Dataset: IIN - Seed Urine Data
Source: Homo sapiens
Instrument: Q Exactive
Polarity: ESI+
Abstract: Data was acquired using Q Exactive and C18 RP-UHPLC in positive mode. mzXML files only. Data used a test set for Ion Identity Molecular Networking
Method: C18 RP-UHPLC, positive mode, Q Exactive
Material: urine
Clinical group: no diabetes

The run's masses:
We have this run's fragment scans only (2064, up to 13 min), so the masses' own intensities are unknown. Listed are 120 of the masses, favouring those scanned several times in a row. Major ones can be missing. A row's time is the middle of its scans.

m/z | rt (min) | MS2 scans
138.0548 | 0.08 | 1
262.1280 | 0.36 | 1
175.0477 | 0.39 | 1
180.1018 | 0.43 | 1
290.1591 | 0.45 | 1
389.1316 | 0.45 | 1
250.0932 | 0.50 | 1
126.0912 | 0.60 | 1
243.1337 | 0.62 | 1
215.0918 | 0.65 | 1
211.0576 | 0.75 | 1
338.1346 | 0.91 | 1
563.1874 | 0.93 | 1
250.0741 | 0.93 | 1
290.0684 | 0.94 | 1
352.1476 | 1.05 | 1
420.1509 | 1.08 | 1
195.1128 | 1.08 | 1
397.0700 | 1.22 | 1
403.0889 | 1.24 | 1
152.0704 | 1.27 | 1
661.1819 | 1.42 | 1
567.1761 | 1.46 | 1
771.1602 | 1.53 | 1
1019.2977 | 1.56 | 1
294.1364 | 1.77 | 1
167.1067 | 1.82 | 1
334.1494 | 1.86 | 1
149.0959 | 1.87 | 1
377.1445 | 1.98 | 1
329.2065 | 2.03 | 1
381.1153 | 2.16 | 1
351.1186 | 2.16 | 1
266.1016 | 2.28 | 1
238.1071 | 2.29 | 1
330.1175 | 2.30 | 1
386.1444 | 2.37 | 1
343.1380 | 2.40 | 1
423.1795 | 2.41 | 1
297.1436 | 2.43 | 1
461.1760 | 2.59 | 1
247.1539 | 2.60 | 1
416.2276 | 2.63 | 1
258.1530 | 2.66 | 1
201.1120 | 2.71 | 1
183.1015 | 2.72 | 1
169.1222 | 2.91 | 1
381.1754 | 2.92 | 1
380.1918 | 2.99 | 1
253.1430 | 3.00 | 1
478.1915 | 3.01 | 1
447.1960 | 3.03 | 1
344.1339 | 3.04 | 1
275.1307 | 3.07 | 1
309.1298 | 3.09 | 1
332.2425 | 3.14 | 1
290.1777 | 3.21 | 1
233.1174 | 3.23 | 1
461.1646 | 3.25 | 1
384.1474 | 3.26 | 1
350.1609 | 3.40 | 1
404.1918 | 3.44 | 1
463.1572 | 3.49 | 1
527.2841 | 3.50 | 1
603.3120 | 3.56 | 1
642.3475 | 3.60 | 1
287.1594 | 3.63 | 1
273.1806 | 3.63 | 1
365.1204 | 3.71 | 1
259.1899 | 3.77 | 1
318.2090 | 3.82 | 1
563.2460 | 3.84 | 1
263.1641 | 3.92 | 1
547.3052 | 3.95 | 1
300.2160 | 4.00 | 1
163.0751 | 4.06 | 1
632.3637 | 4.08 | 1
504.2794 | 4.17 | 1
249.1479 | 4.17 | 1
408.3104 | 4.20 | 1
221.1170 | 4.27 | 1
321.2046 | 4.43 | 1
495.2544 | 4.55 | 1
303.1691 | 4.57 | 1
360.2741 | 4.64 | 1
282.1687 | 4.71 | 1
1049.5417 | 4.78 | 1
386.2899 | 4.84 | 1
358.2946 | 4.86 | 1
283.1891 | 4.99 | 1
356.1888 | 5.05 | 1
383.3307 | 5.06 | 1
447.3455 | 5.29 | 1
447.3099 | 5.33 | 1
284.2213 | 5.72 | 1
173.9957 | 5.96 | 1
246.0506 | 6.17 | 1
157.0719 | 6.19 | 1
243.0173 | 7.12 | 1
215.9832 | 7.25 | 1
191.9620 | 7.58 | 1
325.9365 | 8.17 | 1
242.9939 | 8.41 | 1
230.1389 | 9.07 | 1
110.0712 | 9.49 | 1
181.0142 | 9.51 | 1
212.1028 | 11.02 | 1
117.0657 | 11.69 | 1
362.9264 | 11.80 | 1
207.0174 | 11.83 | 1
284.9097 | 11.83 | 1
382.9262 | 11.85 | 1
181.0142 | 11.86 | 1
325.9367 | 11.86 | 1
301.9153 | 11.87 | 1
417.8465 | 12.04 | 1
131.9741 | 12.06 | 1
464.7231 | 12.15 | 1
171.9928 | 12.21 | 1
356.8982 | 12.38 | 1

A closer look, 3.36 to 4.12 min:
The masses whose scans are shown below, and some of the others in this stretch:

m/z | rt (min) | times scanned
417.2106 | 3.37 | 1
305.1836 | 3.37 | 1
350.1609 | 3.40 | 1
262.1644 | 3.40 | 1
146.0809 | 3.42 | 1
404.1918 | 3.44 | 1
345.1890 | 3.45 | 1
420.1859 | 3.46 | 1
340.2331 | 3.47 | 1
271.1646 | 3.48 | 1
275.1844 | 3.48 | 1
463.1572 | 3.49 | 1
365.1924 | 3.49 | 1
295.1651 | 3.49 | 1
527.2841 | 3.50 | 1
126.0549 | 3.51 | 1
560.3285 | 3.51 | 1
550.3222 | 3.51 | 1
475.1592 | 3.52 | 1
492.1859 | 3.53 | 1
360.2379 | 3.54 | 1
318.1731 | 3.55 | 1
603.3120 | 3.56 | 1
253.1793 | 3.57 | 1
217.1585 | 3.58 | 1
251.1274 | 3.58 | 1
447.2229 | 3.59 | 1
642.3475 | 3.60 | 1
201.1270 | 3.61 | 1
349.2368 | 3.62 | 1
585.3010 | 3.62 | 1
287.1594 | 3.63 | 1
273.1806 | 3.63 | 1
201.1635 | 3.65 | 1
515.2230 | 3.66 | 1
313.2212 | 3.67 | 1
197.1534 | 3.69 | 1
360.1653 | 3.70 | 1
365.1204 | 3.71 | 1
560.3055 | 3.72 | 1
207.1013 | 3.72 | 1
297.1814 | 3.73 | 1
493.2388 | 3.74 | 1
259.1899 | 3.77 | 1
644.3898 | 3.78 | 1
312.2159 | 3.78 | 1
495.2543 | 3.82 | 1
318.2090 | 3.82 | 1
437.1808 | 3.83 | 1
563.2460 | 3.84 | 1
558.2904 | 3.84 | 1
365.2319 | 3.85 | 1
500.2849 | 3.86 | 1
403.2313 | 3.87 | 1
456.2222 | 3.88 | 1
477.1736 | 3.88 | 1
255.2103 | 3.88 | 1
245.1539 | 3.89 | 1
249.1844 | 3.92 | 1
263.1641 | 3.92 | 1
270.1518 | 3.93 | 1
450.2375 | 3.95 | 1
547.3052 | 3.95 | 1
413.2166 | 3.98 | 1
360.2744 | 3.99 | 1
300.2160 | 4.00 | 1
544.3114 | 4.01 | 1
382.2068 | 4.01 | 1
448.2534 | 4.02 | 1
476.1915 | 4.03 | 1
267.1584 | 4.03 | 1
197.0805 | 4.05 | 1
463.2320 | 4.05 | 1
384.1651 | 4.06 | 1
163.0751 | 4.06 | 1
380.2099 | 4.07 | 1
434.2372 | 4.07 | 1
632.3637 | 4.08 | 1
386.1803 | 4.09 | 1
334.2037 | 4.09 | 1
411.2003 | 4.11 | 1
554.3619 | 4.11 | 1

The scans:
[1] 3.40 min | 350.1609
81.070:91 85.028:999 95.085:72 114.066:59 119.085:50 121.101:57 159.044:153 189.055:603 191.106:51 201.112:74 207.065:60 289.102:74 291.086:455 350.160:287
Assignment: Fragments: 189.055 C11H9O3+, 85.028 C4H5O2+. Best ion formula, uncertain: C18H24NO6+.

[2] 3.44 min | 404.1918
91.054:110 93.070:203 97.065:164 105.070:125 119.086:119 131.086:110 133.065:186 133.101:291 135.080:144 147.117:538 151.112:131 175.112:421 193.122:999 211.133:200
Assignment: Peaks explained: 193.122 C12H17O2+, 175.112 C12H15O+, 147.117 C11H15+. Ion C18H30NO9+, likely [M+NH4]+ of C18H26O9; structure open.

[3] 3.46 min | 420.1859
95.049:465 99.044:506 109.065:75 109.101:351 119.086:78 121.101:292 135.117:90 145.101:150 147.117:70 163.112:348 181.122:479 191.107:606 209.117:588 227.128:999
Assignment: Fragment formulas: 227.128 C12H19O4+, 209.117 C12H17O3+, 191.107 C12H15O2+. Ion C18H30NO10+, likely [M+NH4]+ of C18H26O10; structure open.

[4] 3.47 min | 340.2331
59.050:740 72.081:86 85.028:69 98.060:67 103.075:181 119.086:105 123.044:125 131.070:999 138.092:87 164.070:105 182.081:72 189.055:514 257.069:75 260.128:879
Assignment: Ion C15H34NO7+, likely [M+NH4]+ of C15H30O7; structure open.
Chance of each structure for C15H30O7 [M+NH4]+:
  CC(O)COC(C)COC(C)COC(C)COC(C)C(=O)O (in silico), p=0.13
  other, p=0.87

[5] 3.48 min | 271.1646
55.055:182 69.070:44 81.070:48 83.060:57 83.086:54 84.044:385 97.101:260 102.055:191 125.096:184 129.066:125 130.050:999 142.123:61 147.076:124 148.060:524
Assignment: Fragment formulas: 148.060 C5H10NO4+, 130.050 C5H8NO3+. Ion C13H23N2O4+, likely [M+H]+ of C13H22N2O4; structure open. Class: Carboxylic acids and derivatives.

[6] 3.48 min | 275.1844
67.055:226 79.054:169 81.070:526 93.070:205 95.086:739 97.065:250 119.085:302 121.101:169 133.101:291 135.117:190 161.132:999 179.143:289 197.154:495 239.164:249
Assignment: Peaks explained: 197.154 C12H21O2+, 161.132 C12H17+, 133.101 C10H13+, 119.085 C9H11+, 95.086 C7H11+, 81.070 C6H9+. Ion C14H27O5+, likely [M+H]+ of C14H26O5; structure open.

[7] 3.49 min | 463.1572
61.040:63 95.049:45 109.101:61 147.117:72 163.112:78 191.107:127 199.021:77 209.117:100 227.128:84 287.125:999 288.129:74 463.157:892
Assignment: Assigned product ions: 287.125 C15H20NaO4+, 227.128 C12H19O4+, 209.117 C12H17O3+, 199.021 C6H8NaO6+, 191.107 C12H15O2+, 163.112 C11H15O+. Ion C21H28NaO10+, likely [M+Na]+ of C21H28O10; structure open.

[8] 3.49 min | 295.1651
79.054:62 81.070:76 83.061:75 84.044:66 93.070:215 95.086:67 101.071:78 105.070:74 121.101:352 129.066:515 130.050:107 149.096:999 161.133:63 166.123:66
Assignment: Peaks explained: 149.096 C10H13O+, 129.066 C5H9N2O2+, 121.101 C9H13+, 93.070 C7H9+. Ion C15H23N2O4+, likely [M+H]+ of C15H22N2O4; structure open.

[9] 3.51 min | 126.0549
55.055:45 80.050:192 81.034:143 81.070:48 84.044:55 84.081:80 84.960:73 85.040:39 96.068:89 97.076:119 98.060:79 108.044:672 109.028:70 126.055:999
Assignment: Precursor loses H2O to 108.044, CO to 98.060, CH3NO to 81.034, CH2O2 to 80.050. Peaks explained: 108.044 C6H6NO+, 98.060 C5H8NO+, 81.034 C5H5O+, 80.050 C5H6N+. Ion C6H8NO2+, likely [M+H]+ of C6H7NO2; structure open.

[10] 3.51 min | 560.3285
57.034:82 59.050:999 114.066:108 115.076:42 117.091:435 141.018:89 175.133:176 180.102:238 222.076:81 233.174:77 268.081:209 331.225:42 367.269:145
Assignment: By mass alone: 117.091 C6H13O2+, 114.066 C4H8N3O+, 59.050 C3H7O+, 57.034 C3H5O+.

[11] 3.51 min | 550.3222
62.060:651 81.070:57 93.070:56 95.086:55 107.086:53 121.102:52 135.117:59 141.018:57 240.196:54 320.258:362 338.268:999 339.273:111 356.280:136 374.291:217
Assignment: Assigned ions: 374.291 C20H40NO5+, 356.280 C20H38NO4+, 338.268 C20H36NO3+, 320.258 C20H34NO2+, 135.117 C10H15+, 62.060 C2H8NO+. The ion is C26H48NO11+.

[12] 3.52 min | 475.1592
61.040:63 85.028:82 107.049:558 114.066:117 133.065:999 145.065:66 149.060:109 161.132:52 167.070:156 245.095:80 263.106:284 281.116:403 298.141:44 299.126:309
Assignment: Peaks explained: 299.126 C18H19O4+, 281.116 C18H17O3+, 263.106 C18H15O2+, 167.070 C9H11O3+, 133.065 C9H9O+, 107.049 C7H7O+. Ion C24H27O10+, likely [M+H]+ of C24H26O10; structure open.
Chance of each structure for C24H26O10 [M+H]+:
  Enterolactone 3''-glucuronide, O=C1OCC(Cc2cccc(OC3OC(C(=O)O)C(O)C(O)C3O)c2)C1Cc1cccc(O)c1, p=0.36
  Enterolactone 3'-glucuronide, O=C1OCC(Cc2cccc(O)c2)C1Cc1cccc(OC2OC(C(=O)O)C(O)C(O)C2O)c1, p=0.32
  other, p=0.32

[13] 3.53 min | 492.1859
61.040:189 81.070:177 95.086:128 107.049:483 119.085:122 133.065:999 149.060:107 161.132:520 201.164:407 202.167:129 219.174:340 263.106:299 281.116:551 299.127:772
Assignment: Comes out with scan 12, and the two masses fit one molecule, C24H26O10, as [M+H]+ there and [M+NH4]+ here. Assigned ions: 299.127 C18H19O4+, 281.116 C18H17O3+, 161.132 C12H17+, 133.065 C9H9O+. Tentatively Enterolactone 3''-glucuronide, O=C1OCC(Cc2cccc(OC3OC(C(=O)O)C(O)C(O)C3O)c2)C1Cc1cccc(O)c1 or a related isomer (C24H26O10, [M+NH4]+). Class: Lignan glycosides.
Chance of each structure for C24H26O10 [M+NH4]+:
  Enterolactone 3''-glucuronide, O=C1OCC(Cc2cccc(OC3OC(C(=O)O)C(O)C(O)C3O)c2)C1Cc1cccc(O)c1, p=0.07
  Enterolactone 3'-glucuronide, O=C1OCC(Cc2cccc(O)c2)C1Cc1cccc(OC2OC(C(=O)O)C(O)C(O)C2O)c1, p=0.07
  other, p=0.86

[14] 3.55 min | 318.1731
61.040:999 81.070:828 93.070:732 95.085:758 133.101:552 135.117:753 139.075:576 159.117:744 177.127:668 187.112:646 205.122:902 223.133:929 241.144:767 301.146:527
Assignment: Precursor loses NH3 to 301.146. By mass alone: 159.117 C12H15+, 135.117 C10H15+, 95.085 C7H11+, 93.070 C7H9+, 81.070 C6H9+.

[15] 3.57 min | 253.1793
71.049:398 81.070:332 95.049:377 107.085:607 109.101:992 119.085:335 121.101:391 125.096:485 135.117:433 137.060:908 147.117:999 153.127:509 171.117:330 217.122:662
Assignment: Fragment formulas: 147.117 C11H15+, 137.060 C8H9O2+, 109.101 C8H13+. The ion is C15H25O3+.

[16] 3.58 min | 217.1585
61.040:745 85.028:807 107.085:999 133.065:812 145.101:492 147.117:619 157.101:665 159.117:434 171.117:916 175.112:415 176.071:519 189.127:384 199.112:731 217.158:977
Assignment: Assigned ions: 171.117 C13H15+, 157.101 C12H13+, 147.117 C11H15+, 145.101 C11H13+, 133.065 C9H9O+, 107.085 C8H11+. The ion is C15H21O+.

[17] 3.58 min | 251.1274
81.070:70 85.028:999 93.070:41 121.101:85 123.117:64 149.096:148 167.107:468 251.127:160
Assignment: Fragment formulas: 167.107 C10H15O2+, 85.028 C4H5O2+. The ion is C14H19O4+.

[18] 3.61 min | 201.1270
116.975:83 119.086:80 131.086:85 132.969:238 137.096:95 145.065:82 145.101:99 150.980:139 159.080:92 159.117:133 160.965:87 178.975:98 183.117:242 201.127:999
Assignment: Precursor loses H2O to 183.117, C2H2O to 159.117, C3H6 to 159.080, C4H8 to 145.065. The ion is C14H17O+. This scan alone may not settle the call.

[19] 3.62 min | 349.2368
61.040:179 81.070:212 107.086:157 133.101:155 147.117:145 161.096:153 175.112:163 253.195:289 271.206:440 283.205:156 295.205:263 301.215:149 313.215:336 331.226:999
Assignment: Peaks explained: 331.226 C21H31O3+, 313.215 C21H29O2+, 271.206 C19H27O+, 253.195 C19H25+. The ion is C21H33O4+. Class: Steroids and steroid derivatives.

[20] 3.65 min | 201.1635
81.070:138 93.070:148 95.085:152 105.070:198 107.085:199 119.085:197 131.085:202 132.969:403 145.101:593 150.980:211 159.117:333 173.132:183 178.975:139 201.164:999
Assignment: Fragments: 159.117 C12H15+, 145.101 C11H13+, 131.085 C10H11+. The ion is C15H21+.

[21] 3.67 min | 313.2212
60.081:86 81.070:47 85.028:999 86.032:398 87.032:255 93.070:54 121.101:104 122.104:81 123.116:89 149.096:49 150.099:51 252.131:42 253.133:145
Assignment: By mass alone: 123.116 C9H15+, 121.101 C9H13+, 93.070 C7H9+, 85.028 C4H5O2+, 60.081 C3H10N+. Possible markers: 85.028 (the acylcarnitine marker).

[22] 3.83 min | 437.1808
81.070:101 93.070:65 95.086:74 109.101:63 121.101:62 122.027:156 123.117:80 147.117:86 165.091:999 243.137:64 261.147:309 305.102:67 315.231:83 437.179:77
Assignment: Fragments: 261.147 C16H21O3+, 165.091 C10H13O2+, 81.070 C6H9+. Best ion formula, uncertain: C22H29O9+.

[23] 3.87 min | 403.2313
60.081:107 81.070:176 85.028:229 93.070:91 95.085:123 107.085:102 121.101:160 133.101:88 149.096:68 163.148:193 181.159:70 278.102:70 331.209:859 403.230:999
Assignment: Fragments: 331.209 C15H32NaO6+, 163.148 C12H19+, 85.028 C4H5O2+. Best ion formula, uncertain: C18H36NaO8+.
Chance of each structure for C18H36O8 [M+Na]+:
  CCC(C)COCCOCCOCCOCCOCCOCCC(=O)O, p=0.20
  CCCCCOCCOCCOCCOCCOCCOCCC(=O)O, p=0.06
  other, p=0.74

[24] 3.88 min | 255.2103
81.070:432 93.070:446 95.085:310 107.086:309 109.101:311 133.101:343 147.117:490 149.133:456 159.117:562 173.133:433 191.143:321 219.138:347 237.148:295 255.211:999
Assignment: Fragment formulas: 159.117 C12H15+, 149.133 C11H17+, 147.117 C11H15+, 93.070 C7H9+. Best ion formula, uncertain: C19H27+.
Chance of each structure for C19H26 [M+H]+:
  CC12C=CCC1C1CCC3=C=CCCC3(C)C1CC2, p=0.14
  CC12C=CCC1C1CCC3=CCC=CC3(C)C1CC2, p=0.10
  CC1=CCC2=C(CCC3C2CCC2(C)C=CCC32)C1, p=0.03
  other, p=0.73

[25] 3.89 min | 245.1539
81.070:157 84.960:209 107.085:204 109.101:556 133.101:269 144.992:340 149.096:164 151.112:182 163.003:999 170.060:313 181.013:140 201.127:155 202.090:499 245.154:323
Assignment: The ion is C16H21O2+. This scan alone may not settle the call.

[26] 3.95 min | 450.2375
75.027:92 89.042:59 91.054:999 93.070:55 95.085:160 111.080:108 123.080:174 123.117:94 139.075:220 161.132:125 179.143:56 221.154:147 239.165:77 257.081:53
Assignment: By mass alone: 161.132 C12H17+, 123.080 C8H11O+, 111.080 C7H11O+, 95.085 C7H11+, 91.054 C7H7+. Possible markers: 91.054 (benzyl or tropylium).

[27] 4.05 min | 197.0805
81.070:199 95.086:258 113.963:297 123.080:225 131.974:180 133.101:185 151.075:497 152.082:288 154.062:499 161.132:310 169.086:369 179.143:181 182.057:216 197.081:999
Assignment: Precursor loses CO to 169.086, CH2O2 to 151.075, C2H2O3 to 123.080. By mass alone: 152.082 C7H10N3O+, 123.080 C8H11O+, 95.086 C7H11+, 81.070 C6H9+.

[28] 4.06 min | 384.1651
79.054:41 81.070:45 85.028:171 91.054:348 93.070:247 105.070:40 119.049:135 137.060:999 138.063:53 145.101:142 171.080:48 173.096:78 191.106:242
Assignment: Fragment formulas: 191.106 C12H15O2+, 145.101 C11H13+, 137.060 C8H9O2+, 93.070 C7H9+, 91.054 C7H7+, 85.028 C4H5O2+. Ion C18H26NO8+, likely [M+NH4]+ of C18H22O8; structure open.

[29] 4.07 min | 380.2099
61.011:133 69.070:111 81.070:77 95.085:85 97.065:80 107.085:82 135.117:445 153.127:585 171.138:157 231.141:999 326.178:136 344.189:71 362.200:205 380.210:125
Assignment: Peaks explained: 362.200 C17H32NO5S+, 231.141 C12H23O2S+, 153.127 C10H17O+, 135.117 C10H15+. Best ion formula, uncertain: C17H34NO6S+.

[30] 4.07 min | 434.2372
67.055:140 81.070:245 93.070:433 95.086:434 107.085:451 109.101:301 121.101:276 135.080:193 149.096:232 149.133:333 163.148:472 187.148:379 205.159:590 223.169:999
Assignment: Peaks explained: 223.169 C14H23O2+, 205.159 C14H21O+, 163.148 C12H19+, 107.085 C8H11+, 95.086 C7H11+, 93.070 C7H9+. Ion C20H36NO9+, likely [M+NH4]+ of C20H32O9; structure open.

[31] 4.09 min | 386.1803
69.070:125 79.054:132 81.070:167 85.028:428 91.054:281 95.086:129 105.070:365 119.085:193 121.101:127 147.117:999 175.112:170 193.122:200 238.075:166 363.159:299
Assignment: Ion C18H28NO8+, likely [M+NH4]+ of C18H24O8; structure open.

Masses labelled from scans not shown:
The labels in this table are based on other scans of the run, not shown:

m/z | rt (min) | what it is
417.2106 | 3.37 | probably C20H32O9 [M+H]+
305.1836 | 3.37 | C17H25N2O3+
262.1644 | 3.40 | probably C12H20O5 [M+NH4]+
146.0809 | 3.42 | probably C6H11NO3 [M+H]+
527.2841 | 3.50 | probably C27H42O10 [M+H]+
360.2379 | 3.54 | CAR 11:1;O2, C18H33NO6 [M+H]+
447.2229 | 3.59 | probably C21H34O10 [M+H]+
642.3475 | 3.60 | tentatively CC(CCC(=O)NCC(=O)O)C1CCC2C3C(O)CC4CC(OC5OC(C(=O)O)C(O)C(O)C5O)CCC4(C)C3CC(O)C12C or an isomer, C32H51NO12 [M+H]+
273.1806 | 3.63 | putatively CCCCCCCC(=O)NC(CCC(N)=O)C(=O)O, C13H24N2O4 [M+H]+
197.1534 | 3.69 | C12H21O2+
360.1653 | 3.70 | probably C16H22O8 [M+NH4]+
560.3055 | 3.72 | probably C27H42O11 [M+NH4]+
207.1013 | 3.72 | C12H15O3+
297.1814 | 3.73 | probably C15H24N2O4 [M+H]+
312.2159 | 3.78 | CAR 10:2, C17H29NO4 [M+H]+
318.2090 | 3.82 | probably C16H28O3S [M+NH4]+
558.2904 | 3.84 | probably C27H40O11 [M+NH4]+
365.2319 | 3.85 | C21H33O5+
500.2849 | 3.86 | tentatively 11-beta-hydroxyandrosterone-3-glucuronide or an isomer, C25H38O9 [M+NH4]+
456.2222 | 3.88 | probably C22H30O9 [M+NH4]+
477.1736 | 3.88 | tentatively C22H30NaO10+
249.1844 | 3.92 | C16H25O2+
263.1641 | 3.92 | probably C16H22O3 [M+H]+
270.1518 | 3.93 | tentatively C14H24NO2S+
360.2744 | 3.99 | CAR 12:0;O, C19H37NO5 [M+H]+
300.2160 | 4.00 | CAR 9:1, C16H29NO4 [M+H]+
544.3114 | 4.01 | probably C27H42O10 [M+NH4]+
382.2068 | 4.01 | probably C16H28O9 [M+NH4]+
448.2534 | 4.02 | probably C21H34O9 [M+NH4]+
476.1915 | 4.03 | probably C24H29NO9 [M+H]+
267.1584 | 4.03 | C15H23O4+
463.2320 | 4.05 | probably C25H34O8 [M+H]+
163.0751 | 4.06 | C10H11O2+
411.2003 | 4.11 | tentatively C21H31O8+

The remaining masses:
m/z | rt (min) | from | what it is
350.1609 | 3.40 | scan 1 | tentatively C18H24NO6+
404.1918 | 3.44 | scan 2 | probably C18H26O9 [M+NH4]+
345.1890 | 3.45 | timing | probably [M+Na]+ of the molecule that gives 340.2331 (C15H30O7)
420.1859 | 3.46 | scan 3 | probably C18H26O10 [M+NH4]+
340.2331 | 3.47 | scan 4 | probably C15H30O7 [M+NH4]+
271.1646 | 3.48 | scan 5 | probably C13H22N2O4 [M+H]+
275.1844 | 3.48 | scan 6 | probably C14H26O5 [M+H]+
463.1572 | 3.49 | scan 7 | probably C21H28O10 [M+Na]+
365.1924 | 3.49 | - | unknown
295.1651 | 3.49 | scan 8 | probably C15H22N2O4 [M+H]+
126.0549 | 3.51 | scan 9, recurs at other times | probably C6H7NO2 [M+H]+ (perhaps background, or a peak's tail)
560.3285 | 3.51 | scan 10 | unknown
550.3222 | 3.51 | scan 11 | C26H48NO11+
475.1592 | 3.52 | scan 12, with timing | probably [M+H]+ of the molecule that gives 492.1859 (tentatively Enterolactone 3''-glucuronide or an isomer)
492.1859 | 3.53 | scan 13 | tentatively Enterolactone 3''-glucuronide or an isomer, C24H26O10 [M+NH4]+
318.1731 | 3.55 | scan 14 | unknown
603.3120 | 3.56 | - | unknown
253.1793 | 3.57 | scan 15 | C15H25O3+
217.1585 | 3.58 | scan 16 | C15H21O+
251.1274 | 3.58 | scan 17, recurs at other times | C14H19O4+ (perhaps background, or a peak's tail)
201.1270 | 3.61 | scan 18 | probably C14H17O+
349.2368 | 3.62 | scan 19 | C21H33O4+
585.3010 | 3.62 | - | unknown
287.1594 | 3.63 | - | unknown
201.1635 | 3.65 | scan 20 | C15H21+
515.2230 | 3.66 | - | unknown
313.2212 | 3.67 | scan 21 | unknown
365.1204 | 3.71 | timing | probably [M+Na]+ of the molecule that gives 360.1653 (C16H22O8)
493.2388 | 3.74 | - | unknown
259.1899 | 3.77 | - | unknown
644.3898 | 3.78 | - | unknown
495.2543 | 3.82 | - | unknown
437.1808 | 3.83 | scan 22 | tentatively C22H29O9+
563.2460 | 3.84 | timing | probably [M+Na]+ of the molecule that gives 558.2904 (C27H40O11)
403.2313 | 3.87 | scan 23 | tentatively C18H36NaO8+
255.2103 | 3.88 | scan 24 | tentatively C19H27+
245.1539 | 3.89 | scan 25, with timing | probably [M+H-H2O]+ of the molecule that gives 263.1641 (C16H22O3)
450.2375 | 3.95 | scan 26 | unknown
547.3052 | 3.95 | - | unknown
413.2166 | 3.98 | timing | probably [M+H-H2O]+ of the molecule that gives 448.2534 (C21H34O9)
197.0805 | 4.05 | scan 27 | unknown
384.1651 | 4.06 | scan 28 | probably C18H22O8 [M+NH4]+
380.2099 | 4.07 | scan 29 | tentatively C17H34NO6S+
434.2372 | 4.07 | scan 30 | probably C20H32O9 [M+NH4]+
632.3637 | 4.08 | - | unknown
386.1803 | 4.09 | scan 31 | probably C18H24O8 [M+NH4]+
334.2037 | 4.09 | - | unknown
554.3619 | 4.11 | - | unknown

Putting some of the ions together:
- At 3.47 min, 2 masses probably come from one molecule, C15H30O7: 340.2331 [M+NH4]+ and 345.1890 [M+Na]+.
- At 3.53 min, 2 masses probably come from one molecule, tentatively Enterolactone 3''-glucuronide or an isomer (C24H26O10): 492.1859 [M+NH4]+ and 475.1592 [M+H]+.
- At 3.70 min, 2 masses probably come from one molecule, C16H22O8: 360.1653 [M+NH4]+ and 365.1204 [M+Na]+.
- At 3.84 min, 2 masses probably come from one molecule, C27H40O11: 558.2904 [M+NH4]+ and 563.2460 [M+Na]+.
- At 3.92 min, 2 masses probably come from one molecule, C16H22O3: 263.1641 [M+H]+ and 245.1539 [M+H-H2O]+.
- At 4.02 min, 2 masses probably come from one molecule, C21H34O9: 448.2534 [M+NH4]+ and 413.2166 [M+H-H2O]+.